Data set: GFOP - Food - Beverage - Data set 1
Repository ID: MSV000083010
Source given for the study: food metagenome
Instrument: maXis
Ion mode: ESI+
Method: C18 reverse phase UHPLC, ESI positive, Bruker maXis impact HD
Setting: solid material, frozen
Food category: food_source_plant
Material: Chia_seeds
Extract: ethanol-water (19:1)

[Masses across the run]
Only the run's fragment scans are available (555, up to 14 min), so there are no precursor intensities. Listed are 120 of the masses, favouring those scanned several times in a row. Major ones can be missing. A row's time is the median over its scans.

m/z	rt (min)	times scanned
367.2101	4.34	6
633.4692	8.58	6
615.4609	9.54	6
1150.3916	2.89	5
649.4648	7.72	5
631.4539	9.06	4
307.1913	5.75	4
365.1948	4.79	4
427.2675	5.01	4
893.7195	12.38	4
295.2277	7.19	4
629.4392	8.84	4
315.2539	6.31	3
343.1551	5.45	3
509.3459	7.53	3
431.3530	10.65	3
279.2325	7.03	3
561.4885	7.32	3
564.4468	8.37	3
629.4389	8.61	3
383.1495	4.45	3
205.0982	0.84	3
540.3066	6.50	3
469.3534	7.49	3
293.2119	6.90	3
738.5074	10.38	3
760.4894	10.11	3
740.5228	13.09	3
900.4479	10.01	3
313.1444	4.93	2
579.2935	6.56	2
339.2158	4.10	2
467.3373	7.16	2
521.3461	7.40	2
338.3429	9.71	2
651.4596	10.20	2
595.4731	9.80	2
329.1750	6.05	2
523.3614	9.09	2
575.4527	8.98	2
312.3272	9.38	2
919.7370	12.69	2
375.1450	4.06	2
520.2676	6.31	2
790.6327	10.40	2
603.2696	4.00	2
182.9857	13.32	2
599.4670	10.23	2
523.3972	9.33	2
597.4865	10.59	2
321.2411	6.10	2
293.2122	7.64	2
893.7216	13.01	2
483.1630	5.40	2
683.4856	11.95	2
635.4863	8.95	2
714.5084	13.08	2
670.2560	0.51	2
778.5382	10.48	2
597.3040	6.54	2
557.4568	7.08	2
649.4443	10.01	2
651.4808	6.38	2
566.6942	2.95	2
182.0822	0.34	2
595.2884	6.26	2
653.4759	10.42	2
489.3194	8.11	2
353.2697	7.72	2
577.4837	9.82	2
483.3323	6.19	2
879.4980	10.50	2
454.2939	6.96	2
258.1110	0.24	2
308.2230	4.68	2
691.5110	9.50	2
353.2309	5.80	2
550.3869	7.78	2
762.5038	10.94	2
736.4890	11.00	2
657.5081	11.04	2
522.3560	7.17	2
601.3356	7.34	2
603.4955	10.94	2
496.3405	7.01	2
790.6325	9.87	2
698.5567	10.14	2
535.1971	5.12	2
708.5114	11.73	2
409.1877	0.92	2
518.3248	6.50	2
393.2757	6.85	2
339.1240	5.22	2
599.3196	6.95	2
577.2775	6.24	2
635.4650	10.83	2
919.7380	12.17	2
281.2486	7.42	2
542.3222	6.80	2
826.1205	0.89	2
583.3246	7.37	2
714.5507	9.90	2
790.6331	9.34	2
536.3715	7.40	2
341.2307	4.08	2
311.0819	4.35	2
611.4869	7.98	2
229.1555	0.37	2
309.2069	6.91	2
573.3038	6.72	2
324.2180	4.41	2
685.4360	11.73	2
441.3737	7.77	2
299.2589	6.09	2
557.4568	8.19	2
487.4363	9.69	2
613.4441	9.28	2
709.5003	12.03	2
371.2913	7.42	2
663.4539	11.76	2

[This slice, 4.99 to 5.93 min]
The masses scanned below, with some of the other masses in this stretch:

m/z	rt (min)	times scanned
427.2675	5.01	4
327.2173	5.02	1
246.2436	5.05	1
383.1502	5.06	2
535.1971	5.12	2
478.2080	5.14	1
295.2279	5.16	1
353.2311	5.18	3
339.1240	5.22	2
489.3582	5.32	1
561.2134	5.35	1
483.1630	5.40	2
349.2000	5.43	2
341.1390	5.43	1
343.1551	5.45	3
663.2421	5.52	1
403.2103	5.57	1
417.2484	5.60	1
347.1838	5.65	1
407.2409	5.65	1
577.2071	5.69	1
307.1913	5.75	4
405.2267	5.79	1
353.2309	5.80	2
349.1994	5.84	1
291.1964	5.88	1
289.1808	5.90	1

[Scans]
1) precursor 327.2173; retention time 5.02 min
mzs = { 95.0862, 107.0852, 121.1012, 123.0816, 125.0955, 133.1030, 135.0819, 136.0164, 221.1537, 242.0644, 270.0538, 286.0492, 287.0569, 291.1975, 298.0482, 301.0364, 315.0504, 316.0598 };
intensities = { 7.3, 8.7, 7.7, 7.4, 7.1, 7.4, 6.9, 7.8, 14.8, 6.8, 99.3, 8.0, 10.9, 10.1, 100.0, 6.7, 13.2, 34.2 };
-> Best ion formula, uncertain: C18H31O5+. This spectrum alone may not be enough to confirm it. Much of the strong signal is not assigned to this ion.

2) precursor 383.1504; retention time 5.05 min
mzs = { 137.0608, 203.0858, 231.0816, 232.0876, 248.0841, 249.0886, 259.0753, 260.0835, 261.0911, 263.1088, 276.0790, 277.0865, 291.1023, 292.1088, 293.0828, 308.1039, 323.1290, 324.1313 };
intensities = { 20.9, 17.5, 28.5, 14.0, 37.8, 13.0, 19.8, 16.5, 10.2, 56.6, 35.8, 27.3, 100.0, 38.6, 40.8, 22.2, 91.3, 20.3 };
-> Ion C22H23O6+, likely [M+H]+ of C22H22O6; structure open. Estimated probability 0.78.
Structure candidates, most likely first: 0.07 COc1cc(-c2c(C)c(COC(C)=O)cc3cc(OC)c(O)cc23)ccc1O as [M+H]+ (in silico); 0.03 COc1cc(C2Oc3c(OC)cc(C=CCO)cc3C2COC(C)=O)ccc1O as [M+H-H2O]+ (in silico); 0.90 something else
Peak assignments: 137.0608: C8H9O2+; 203.0858: C16H11+; 231.0816: C17H11O+; 248.0841: C17H12O2+•; 260.0835: C18H12O2+•; 261.0911: C18H13O2+; 263.1088: C18H15O2+; 276.0790: C18H12O3+•; 277.0865: C18H13O3+; 291.1023: C19H15O3+ (C3H8O3 lost); 293.0828: C18H13O4+ (C4H10O2 lost); 323.1290: C20H19O4+ (C2H4O2 lost)

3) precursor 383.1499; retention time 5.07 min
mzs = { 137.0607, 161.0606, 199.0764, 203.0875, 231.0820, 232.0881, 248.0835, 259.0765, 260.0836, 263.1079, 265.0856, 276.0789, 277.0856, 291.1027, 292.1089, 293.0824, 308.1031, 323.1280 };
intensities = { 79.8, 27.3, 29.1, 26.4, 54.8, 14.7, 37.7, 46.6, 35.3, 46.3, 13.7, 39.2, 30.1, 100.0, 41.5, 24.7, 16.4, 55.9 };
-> Ion formula C22H23O6+; adduct and structure open. Estimated probability 1.00.
Peak assignments: 137.0607: C8H9O2+; 161.0606: C10H9O2+; 199.0764: C13H11O2+; 203.0875: C16H11+; 231.0820: C17H11O+; 248.0835: C17H12O2+•; 260.0836: C18H12O2+•; 263.1079: C18H15O2+; 276.0789: C18H12O3+•; 291.1027: C19H15O3+ (C3H8O3 lost); 293.0824: C18H13O4+ (C4H10O2 lost); 323.1280: C20H19O4+ (C2H4O2 lost)

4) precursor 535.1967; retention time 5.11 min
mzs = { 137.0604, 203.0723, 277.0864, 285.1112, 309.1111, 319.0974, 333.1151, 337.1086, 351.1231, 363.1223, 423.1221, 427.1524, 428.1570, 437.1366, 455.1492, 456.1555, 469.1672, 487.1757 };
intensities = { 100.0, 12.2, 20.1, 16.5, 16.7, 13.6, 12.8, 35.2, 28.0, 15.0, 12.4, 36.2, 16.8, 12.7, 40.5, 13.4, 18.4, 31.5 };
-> Tentatively COc1cc(C2Oc3c(OC)cc(C4Oc5c(OC)cc(C=CC=O)cc5C4CO)cc3C2CO)ccc1O or a related isomer (C30H30O9, [M+H]+). Estimated probability 0.51.
Structure candidates for C30H30O9 [M+H]+, most likely first: 0.43 COc1cc(C2Oc3c(OC)cc(C4Oc5c(OC)cc(C=CC=O)cc5C4CO)cc3C2CO)ccc1O; 0.57 something else
Peak assignments: 137.0604: C8H9O2+; 203.0723: C12H11O3+; 277.0864: C18H13O3+; 319.0974: C20H15O4+; 333.1151: C21H17O4+; 337.1086: C20H17O5+; 351.1231: C21H19O5+; 455.1492: C28H23O6+; 469.1672: C29H25O6+; 487.1757: C29H27O7+ (CH4O2 lost)

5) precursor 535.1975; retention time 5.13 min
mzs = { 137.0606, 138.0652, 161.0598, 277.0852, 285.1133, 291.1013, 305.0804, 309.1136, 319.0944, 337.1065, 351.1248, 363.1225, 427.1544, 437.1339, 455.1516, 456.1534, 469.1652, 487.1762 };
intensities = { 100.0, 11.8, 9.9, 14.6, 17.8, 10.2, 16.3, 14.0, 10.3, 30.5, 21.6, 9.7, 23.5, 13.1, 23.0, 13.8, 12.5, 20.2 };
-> Tentatively COc1cc(C2Oc3c(OC)cc(C4Oc5c(OC)cc(C=CC=O)cc5C4CO)cc3C2CO)ccc1O or a related isomer (C30H30O9, [M+H]+). Estimated probability 0.51.
Structure candidates for C30H30O9 [M+H]+, most likely first: 0.43 COc1cc(C2Oc3c(OC)cc(C4Oc5c(OC)cc(C=CC=O)cc5C4CO)cc3C2CO)ccc1O; 0.57 something else
Peak assignments: 137.0606: C8H9O2+; 161.0598: C10H9O2+; 285.1133: C17H17O4+; 309.1136: C19H17O4+; 351.1248: C21H19O5+; 427.1544: C27H23O5+; 455.1516: C28H23O6+; 469.1652: C29H25O6+; 487.1762: C29H27O7+ (CH4O2 lost)

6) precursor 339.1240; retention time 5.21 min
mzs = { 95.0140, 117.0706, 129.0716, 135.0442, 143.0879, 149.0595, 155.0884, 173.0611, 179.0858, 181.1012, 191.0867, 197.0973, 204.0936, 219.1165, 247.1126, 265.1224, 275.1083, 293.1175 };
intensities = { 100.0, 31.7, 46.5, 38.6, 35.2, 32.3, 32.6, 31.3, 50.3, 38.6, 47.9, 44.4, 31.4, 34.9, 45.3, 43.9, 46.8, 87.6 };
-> Ion formula C20H19O5+; adduct and structure open. Estimated probability 0.98.
Structure candidates for C20H18O5 [M+H]+, most likely first: 0.34 Dugesin C, C=C1C2=C(CCC13CCC=C1C(=O)OCC13)C(=O)OC2c1ccoc1; 0.17 CC1=C2CCC=C3C(=O)OCC32CCC2=C1C(c1ccoc1)OC2=O; 0.49 something else
Peak assignments: 95.0140: C5H3O2+; 117.0706: C9H9+; 129.0716: C10H9+; 135.0442: C8H7O2+; 173.0611: C11H9O2+; 179.0858: C14H11+; 181.1012: C14H13+; 191.0867: C15H11+; 197.0973: C14H13O+; 204.0936: C16H12+•; 247.1126: C18H15O+ (C2H4O4 lost); 265.1224: C18H17O2+ (C2H2O3 lost); 275.1083: C19H15O2+ (CH2O2 + H2O lost); 293.1175: C19H17O3+ (CH2O2 lost)

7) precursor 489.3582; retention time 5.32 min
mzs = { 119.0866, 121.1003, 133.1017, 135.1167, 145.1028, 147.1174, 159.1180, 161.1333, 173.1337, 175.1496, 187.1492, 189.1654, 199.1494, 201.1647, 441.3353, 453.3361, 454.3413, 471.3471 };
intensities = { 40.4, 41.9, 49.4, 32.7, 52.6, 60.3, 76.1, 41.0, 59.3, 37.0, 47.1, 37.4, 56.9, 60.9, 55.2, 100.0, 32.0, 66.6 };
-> Ion formula C30H49O5+; adduct and structure open. Estimated probability 1.00.
Peak assignments: 119.0866: C9H11+; 133.1017: C10H13+; 145.1028: C11H13+; 147.1174: C11H15+; 159.1180: C12H15+; 161.1333: C12H17+; 173.1337: C13H17+; 175.1496: C13H19+; 187.1492: C14H19+; 189.1654: C14H21+; 199.1494: C15H19+; 201.1647: C15H21+; 471.3471: C30H47O4+ (H2O lost)

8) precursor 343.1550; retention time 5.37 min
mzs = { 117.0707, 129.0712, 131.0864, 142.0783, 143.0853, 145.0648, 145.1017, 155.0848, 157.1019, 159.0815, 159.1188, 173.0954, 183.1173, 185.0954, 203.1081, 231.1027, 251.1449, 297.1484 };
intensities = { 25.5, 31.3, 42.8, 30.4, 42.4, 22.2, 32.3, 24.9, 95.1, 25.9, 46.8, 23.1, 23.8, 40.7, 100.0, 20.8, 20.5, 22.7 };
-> Ion C20H23O5+, likely [M+H]+ of C20H22O5; structure open. Estimated probability 0.86.
Peak assignments: 117.0707: C9H9+; 129.0712: C10H9+; 131.0864: C10H11+; 142.0783: C11H10+•; 145.0648: C10H9O+; 145.1017: C11H13+; 157.1019: C12H13+; 159.0815: C11H11O+; 159.1188: C12H15+; 183.1173: C14H15+; 203.1081: C13H15O2+; 231.1027: C14H15O3+; 251.1449: C18H19O+ (C2H4O4 lost)

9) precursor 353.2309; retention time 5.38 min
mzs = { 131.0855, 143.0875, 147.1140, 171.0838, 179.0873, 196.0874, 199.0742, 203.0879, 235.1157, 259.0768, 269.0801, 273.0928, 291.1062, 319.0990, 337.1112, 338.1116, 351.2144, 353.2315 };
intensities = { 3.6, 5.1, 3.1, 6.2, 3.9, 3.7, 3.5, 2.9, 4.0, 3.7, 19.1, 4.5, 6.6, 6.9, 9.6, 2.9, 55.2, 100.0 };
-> Best ion formula, uncertain: C18H34NaO5+. A better scan would help confirm this.

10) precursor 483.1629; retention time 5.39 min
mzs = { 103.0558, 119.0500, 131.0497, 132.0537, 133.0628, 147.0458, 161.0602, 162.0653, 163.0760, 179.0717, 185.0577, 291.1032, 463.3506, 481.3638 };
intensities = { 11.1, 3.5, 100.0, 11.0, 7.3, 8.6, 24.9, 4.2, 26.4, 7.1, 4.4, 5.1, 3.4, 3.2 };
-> Ion C24H28NaO9+, likely [M+Na]+ of C24H28O9; structure open. Estimated probability 0.96.
Structure candidates for C24H28O9 [M+Na]+, most likely first: 0.50 COc1cc(C(O)C(COC(C)=O)Oc2ccc(C=CCOC(C)=O)cc2OC)ccc1O; 0.04 COc1cc(C(O)C(COC(C)=O)Oc2ccc(C=CCOC(C)=O)cc2)cc(OC)c1O; 0.46 something else
Peak assignments: 103.0558: C8H7+; 131.0497: C9H7O+; 133.0628: C7H10NaO+; 147.0458: C9H7O2+; 161.0602: C10H9O2+; 163.0760: C10H11O2+; 179.0717: C10H11O3+; 185.0577: C10H10NaO2+; 291.1032: C19H15O3+

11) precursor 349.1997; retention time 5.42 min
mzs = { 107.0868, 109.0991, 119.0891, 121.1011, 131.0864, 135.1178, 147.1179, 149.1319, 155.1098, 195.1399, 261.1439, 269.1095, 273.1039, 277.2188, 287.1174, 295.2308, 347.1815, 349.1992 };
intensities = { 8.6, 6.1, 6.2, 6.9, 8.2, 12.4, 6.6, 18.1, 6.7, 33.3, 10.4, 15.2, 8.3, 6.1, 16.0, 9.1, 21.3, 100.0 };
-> Best ion formula, uncertain: C18H30NaO5+. A better scan would help confirm this. Estimated probability 0.70.
Structure candidates for C18H30O5 [M+Na]+, most likely first: 0.12 Antibiotic A 121, C=CC(C)(C)C1(C)OC=CC1(C)CC(=O)C(O)C(OC)C(C)O; 0.88 something else
Peak assignments: 107.0868: C8H11+; 121.1011: C9H13+; 131.0864: C10H11+; 135.1178: C10H15+; 147.1179: C11H15+; 195.1399: C12H19O2+; 349.1992: precursor

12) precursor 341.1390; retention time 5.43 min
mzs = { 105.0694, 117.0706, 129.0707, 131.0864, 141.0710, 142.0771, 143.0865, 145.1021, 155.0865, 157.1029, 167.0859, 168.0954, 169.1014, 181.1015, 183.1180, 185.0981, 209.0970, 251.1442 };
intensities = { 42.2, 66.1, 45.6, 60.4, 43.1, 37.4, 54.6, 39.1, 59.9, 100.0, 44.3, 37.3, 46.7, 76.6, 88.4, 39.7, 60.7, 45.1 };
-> Ion formula C20H21O5+; adduct and structure open. Estimated probability 1.00.
Peak assignments: 117.0706: C9H9+; 129.0707: C10H9+; 131.0864: C10H11+; 141.0710: C11H9+; 143.0865: C11H11+; 145.1021: C11H13+; 155.0865: C12H11+; 157.1029: C12H13+; 167.0859: C13H11+; 168.0954: C13H12+•; 169.1014: C13H13+; 181.1015: C14H13+; 183.1180: C14H15+; 185.0981: C13H13O+; 209.0970: C15H13O+; 251.1442: C18H19O+ (C2H2O4 lost)

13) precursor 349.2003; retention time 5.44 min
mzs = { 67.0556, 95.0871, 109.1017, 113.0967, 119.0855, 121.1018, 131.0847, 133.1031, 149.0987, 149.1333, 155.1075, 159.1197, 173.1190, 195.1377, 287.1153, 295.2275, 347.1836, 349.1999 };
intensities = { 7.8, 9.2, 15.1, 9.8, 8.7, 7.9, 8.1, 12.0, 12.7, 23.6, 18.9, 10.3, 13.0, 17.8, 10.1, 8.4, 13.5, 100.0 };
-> Ion formula C18H30NaO5+; adduct and structure open. Another ion of the same compound would help confirm this. Estimated probability 0.93.
Peak assignments: 67.0556: C5H7+; 95.0871: C7H11+; 109.1017: C8H13+; 113.0967: C7H13O+; 119.0855: C9H11+; 121.1018: C9H13+; 133.1031: C10H13+; 149.1333: C11H17+; 155.1075: C9H15O2+; 173.1190: C9H17O3+; 195.1377: C10H20NaO2+; 349.1999: precursor

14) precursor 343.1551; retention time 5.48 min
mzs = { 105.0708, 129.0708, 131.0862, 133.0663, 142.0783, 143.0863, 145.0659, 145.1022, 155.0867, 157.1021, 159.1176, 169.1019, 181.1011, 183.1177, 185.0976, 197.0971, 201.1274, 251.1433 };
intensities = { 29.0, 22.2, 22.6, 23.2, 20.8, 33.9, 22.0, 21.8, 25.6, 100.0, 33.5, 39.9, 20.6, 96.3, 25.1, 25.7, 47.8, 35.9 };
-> Ion C20H23O5+, likely [M+H]+ of C20H22O5; structure open. Estimated probability 0.88.
Peak assignments: 105.0708: C8H9+; 129.0708: C10H9+; 131.0862: C10H11+; 133.0663: C9H9O+; 142.0783: C11H10+•; 143.0863: C11H11+; 145.0659: C10H9O+; 145.1022: C11H13+; 155.0867: C12H11+; 157.1021: C12H13+; 159.1176: C12H15+; 169.1019: C13H13+; 183.1177: C14H15+; 185.0976: C13H13O+; 197.0971: C14H13O+; 251.1433: C18H19O+ (C2H4O4 lost)

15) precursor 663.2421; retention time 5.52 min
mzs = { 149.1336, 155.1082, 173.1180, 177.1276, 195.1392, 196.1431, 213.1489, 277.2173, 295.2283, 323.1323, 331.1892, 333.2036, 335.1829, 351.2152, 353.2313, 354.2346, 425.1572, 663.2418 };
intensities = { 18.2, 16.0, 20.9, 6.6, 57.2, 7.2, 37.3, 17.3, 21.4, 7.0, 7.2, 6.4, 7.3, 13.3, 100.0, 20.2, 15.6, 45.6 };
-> Low-mass fragments fit 155.1082 C9H15O2+, 149.1336 C11H17+.

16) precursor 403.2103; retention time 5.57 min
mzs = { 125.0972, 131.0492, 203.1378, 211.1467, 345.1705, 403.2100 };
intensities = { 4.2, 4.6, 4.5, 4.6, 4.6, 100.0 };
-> Best ion formula, uncertain: C21H32NaO6+. Estimated probability 0.84.
Peak assignments: 125.0972: C8H13O+; 131.0492: C9H7O+; 403.2100: precursor

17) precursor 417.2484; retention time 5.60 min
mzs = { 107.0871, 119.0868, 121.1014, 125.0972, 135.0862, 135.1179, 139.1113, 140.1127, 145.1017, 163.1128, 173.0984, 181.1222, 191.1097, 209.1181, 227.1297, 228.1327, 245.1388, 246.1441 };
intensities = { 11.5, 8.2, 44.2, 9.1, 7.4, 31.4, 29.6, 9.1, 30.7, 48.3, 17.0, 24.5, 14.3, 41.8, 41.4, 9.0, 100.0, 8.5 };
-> Ion C21H37O8+, likely [M+H]+ of C21H36O8; structure open. Estimated probability 0.88.
Structure candidates for C21H36O8 [M+H]+, most likely first: 0.13 4-O-Methylbotcinolide, CCCCC(O)C=CC(=O)OC1C(C)OC(=O)C(C)C(O)C(C)(OC)C(O)C1C; 0.07 CCCCC(O)C=CC(=O)OC1C(C)OC(C)(C(O)C(C)C(=O)OC)C(O)C1C; 0.04 CCCCCC(O)C=CC(=O)OC1C(C)OC(C)(C(O)C(C)C(=O)O)C(O)C1C (in silico); 0.76 something else
Peak assignments: 107.0871: C8H11+; 119.0868: C9H11+; 121.1014: C9H13+; 125.0972: C8H13O+; 135.1179: C10H15+; 145.1017: C11H13+; 163.1128: C11H15O+; 173.0984: C12H13O+; 209.1181: C12H17O3+; 227.1297: C12H19O4+; 245.1388: C12H21O5+

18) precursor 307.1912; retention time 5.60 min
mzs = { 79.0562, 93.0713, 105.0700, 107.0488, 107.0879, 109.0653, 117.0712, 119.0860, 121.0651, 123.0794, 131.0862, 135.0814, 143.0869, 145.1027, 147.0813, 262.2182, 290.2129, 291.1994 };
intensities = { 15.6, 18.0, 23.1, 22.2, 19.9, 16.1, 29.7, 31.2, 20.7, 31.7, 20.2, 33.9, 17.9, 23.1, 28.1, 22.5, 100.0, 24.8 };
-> Best ion formula, uncertain: C18H27O4+. Estimated probability 0.88.
Peak assignments: 93.0713: C7H9+; 105.0700: C8H9+; 109.0653: C7H9O+; 117.0712: C9H9+; 119.0860: C9H11+; 121.0651: C8H9O+; 131.0862: C10H11+; 135.0814: C9H11O+; 143.0869: C11H11+; 145.1027: C11H13+; 147.0813: C10H11O+

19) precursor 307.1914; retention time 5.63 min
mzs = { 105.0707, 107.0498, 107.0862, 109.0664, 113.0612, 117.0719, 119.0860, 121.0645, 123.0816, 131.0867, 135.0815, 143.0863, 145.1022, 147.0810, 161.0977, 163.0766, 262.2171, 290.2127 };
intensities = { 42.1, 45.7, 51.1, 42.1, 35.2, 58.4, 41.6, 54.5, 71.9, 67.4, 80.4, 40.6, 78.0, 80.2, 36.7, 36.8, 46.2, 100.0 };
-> Ion formula C18H27O4+; adduct and structure open. Estimated probability 0.99.
Peak assignments: 105.0707: C8H9+; 107.0498: C7H7O+; 107.0862: C8H11+; 109.0664: C7H9O+; 113.0612: C6H9O2+; 119.0860: C9H11+; 123.0816: C8H11O+; 131.0867: C10H11+; 135.0815: C9H11O+; 143.0863: C11H11+; 145.1022: C11H13+; 147.0810: C10H11O+; 161.0977: C11H13O+; 163.0766: C10H11O2+

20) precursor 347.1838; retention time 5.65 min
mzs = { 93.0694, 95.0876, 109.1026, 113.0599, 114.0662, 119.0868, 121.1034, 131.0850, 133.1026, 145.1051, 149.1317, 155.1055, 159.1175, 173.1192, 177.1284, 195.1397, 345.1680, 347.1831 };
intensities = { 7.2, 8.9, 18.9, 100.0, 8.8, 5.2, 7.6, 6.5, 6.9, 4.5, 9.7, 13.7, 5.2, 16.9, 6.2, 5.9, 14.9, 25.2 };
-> Low-mass fragments fit 173.1192 C9H17O3+, 159.1175 C12H15+, 133.1026 C10H13+, 119.0868 C9H11+, 109.1026 C8H13+.

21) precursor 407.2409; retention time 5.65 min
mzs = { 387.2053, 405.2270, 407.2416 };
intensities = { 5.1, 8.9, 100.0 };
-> Best ion formula, uncertain: C21H36NaO6+. A better scan would help confirm this.

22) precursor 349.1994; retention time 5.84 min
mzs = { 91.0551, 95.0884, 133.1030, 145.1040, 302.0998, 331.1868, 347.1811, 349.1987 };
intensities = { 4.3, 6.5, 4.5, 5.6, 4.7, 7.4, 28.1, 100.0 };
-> Ion formula C18H30NaO5+; adduct and structure open. Another ion of the same compound would help confirm this.

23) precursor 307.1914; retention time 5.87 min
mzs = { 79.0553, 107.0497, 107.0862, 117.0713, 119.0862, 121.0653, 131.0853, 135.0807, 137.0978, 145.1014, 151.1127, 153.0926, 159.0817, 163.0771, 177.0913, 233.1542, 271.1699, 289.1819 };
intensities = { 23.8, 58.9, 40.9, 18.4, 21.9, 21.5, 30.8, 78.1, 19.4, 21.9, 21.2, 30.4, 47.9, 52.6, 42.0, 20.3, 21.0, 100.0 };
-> Tentatively the lipid FA 18:5;O2 (C18H26O4, [M+H]+). Estimated probability 0.65.
Peak assignments: 79.0553: C6H7+; 107.0497: C7H7O+; 107.0862: C8H11+; 117.0713: C9H9+; 119.0862: C9H11+; 121.0653: C8H9O+; 135.0807: C9H11O+; 137.0978: C9H13O+; 145.1014: C11H13+; 151.1127: C10H15O+; 153.0926: C9H13O2+; 159.0817: C11H11O+; 163.0771: C10H11O2+; 177.0913: C11H13O2+; 233.1542: C15H21O2+ (C3H6O2 lost); 271.1699: C18H23O2+ (2 H2O lost); 289.1819: C18H25O3+ (H2O lost)

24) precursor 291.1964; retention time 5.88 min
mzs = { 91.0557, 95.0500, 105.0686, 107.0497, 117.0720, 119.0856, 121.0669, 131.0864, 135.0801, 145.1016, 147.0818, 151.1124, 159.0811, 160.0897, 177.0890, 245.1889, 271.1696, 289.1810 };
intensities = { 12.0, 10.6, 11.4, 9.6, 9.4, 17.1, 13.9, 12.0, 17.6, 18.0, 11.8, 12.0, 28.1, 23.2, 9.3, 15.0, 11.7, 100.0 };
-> Ion formula C18H27O3+; adduct and structure open.

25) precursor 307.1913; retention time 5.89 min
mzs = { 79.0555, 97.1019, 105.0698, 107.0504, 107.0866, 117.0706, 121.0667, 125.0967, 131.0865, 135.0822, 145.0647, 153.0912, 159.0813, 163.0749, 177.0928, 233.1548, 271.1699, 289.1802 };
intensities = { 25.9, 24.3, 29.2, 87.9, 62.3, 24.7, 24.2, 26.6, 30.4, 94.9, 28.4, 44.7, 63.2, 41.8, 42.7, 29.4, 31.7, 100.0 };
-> Tentatively the lipid FA 18:5;O2 (C18H26O4, [M+H]+). Estimated probability 0.65.
Peak assignments: 79.0555: C6H7+; 97.1019: C7H13+; 105.0698: C8H9+; 107.0504: C7H7O+; 107.0866: C8H11+; 117.0706: C9H9+; 121.0667: C8H9O+; 125.0967: C8H13O+; 131.0865: C10H11+; 135.0822: C9H11O+; 153.0912: C9H13O2+; 159.0813: C11H11O+; 177.0928: C11H13O2+; 233.1548: C15H21O2+ (C3H6O2 lost); 271.1699: C18H23O2+ (2 H2O lost); 289.1802: C18H25O3+ (H2O lost)

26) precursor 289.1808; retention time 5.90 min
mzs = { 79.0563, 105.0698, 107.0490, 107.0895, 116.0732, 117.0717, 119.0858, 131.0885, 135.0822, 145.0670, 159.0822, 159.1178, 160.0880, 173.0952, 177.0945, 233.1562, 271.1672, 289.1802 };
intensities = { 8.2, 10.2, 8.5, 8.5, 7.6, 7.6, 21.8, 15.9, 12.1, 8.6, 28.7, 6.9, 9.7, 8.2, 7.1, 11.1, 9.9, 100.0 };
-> Ion formula C18H25O3+; adduct and structure open.

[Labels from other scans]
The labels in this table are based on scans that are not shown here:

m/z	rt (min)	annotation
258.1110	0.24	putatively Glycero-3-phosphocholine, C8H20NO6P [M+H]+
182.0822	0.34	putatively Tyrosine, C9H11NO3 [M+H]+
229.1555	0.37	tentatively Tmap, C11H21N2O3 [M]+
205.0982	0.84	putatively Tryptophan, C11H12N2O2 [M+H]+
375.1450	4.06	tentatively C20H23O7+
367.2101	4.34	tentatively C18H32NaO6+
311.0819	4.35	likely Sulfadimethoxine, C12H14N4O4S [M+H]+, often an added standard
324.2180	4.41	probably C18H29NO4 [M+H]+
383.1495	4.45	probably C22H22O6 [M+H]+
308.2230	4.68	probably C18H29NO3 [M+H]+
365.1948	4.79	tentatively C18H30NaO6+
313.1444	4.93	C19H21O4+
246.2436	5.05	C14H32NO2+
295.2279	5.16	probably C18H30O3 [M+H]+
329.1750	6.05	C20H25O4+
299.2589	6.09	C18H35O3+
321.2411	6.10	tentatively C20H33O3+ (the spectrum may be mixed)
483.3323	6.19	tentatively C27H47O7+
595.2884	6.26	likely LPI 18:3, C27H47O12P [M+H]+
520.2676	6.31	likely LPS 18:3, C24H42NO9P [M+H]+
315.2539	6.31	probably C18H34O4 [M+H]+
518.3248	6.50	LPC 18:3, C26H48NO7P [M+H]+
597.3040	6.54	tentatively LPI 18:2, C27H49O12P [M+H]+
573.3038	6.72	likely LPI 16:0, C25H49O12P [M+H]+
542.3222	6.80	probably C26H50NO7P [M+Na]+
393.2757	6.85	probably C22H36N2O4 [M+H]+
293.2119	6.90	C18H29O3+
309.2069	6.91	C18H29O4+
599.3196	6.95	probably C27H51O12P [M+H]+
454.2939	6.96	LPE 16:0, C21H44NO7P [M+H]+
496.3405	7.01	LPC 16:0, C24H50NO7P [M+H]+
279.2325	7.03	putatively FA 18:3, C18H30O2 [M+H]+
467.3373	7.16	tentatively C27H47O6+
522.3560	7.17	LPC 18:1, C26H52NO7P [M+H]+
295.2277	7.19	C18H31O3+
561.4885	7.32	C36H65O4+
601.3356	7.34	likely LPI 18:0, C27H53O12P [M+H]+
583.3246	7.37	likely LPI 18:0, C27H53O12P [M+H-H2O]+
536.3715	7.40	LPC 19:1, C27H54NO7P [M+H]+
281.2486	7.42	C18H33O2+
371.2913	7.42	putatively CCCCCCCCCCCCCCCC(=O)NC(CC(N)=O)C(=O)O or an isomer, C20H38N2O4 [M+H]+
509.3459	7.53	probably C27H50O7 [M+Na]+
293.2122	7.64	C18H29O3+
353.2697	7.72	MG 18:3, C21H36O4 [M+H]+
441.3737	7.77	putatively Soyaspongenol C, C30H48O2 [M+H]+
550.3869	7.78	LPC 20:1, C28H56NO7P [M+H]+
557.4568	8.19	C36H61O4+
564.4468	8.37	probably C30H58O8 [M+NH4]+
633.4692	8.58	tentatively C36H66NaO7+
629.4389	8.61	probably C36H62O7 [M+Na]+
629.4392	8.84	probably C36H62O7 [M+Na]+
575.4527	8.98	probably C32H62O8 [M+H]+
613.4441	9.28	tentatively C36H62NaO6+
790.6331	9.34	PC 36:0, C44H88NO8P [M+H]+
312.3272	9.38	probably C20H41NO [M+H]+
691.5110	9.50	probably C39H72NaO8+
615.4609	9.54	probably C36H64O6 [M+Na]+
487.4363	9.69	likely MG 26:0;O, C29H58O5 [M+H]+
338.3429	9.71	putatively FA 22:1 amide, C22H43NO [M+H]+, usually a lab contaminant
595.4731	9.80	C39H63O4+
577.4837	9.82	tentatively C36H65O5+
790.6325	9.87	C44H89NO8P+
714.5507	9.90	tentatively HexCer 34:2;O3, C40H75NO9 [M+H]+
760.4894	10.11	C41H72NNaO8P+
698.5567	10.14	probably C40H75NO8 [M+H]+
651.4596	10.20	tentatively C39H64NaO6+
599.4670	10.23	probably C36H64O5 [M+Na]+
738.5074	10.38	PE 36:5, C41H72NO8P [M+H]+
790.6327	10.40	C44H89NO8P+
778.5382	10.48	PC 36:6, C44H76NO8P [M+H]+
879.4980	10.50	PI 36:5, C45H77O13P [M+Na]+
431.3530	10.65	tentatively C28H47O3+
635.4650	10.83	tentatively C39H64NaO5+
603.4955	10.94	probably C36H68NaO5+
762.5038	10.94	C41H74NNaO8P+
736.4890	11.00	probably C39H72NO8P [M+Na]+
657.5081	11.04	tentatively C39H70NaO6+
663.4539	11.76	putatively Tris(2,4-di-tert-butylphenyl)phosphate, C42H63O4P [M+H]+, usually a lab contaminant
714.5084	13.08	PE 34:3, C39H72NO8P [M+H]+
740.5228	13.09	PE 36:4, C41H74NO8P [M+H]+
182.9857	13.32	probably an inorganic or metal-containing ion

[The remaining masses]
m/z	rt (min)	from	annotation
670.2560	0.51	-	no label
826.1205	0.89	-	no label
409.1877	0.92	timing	probably [2M+H]+ of the molecule that gives 205.0982 (putatively Tryptophan)
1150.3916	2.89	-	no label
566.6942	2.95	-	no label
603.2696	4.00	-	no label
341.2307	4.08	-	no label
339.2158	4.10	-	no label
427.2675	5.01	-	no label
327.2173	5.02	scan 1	tentatively C18H31O5+ (the spectrum may be mixed)
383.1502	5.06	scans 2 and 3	probably C22H22O6 [M+H]+
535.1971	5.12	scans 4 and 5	tentatively COc1cc(C2Oc3c(OC)cc(C4Oc5c(OC)cc(C=CC=O)cc5C4CO)cc3C2CO)ccc1O or an isomer, C30H30O9 [M+H]+
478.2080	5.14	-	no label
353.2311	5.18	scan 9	tentatively C18H34NaO5+
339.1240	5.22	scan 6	C20H19O5+
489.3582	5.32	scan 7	C30H49O5+
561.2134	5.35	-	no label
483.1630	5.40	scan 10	probably C24H28O9 [M+Na]+
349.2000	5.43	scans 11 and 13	tentatively C18H30NaO5+
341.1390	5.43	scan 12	C20H21O5+
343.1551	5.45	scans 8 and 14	probably C20H22O5 [M+H]+
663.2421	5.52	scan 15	no label
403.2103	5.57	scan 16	tentatively C21H32NaO6+
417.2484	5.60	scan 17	probably C21H36O8 [M+H]+
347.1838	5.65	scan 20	no label
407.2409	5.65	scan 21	tentatively C21H36NaO6+
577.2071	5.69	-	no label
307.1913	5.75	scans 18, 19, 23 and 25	tentatively FA 18:5;O2, C18H26O4 [M+H]+
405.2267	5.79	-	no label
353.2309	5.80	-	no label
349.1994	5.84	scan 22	probably C18H30NaO5+
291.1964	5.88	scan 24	probably C18H27O3+
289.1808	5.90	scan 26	probably C18H25O3+
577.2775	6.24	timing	probably [M+H-H2O]+ of the molecule that gives 595.2884 (likely LPI 18:3)
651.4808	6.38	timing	probably [2M+Na]+ of the molecule that gives 315.2539 (C18H34O4)
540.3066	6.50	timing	probably [M+Na]+ of the molecule that gives 518.3248 (LPC 18:3)
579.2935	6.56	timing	probably [M+H-H2O]+ of the molecule that gives 597.3040 (tentatively LPI 18:2)
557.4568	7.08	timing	probably [2M+H]+ of the molecule that gives 279.2325 (putatively FA 18:3)
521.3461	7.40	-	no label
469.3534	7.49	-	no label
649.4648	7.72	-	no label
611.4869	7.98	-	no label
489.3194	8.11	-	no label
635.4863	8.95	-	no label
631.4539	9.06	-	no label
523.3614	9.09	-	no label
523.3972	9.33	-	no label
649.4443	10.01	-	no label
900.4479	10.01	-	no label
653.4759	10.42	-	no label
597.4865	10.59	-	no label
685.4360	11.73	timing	probably [M+Na]+ of the molecule that gives 663.4539 (putatively Tris(2,4-di-tert-butylphenyl)phosphate), usually a lab contaminant
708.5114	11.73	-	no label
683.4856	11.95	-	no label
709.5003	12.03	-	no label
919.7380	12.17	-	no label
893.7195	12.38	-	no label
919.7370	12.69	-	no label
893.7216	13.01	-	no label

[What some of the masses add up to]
- At 0.84 min, 2 masses probably come from one molecule, putatively Tryptophan (C11H12N2O2): 205.0982 [M+H]+ and 409.1877 [2M+H]+.
- At 6.26 min, 2 masses probably come from one molecule, likely LPI 18:3 (C27H47O12P): 595.2884 [M+H]+ and 577.2775 [M+H-H2O]+.
- At 6.31 min, 2 masses probably come from one molecule, C18H34O4: 315.2539 [M+H]+ and 651.4808 [2M+Na]+.
- At 6.50 min, 2 masses probably come from one molecule, LPC 18:3 (C26H48NO7P): 518.3248 [M+H]+ and 540.3066 [M+Na]+.
- At 6.54 min, 2 masses probably come from one molecule, tentatively LPI 18:2 (C27H49O12P): 597.3040 [M+H]+ and 579.2935 [M+H-H2O]+.
- At 7.03 min, 2 masses probably come from one molecule, putatively FA 18:3 (C18H30O2): 279.2325 [M+H]+ and 557.4568 [2M+H]+.
- At 11.76 min, 2 masses probably come from one molecule, putatively Tris(2,4-di-tert-butylphenyl)phosphate (C42H63O4P), usually a lab contaminant: 663.4539 [M+H]+ and 685.4360 [M+Na]+.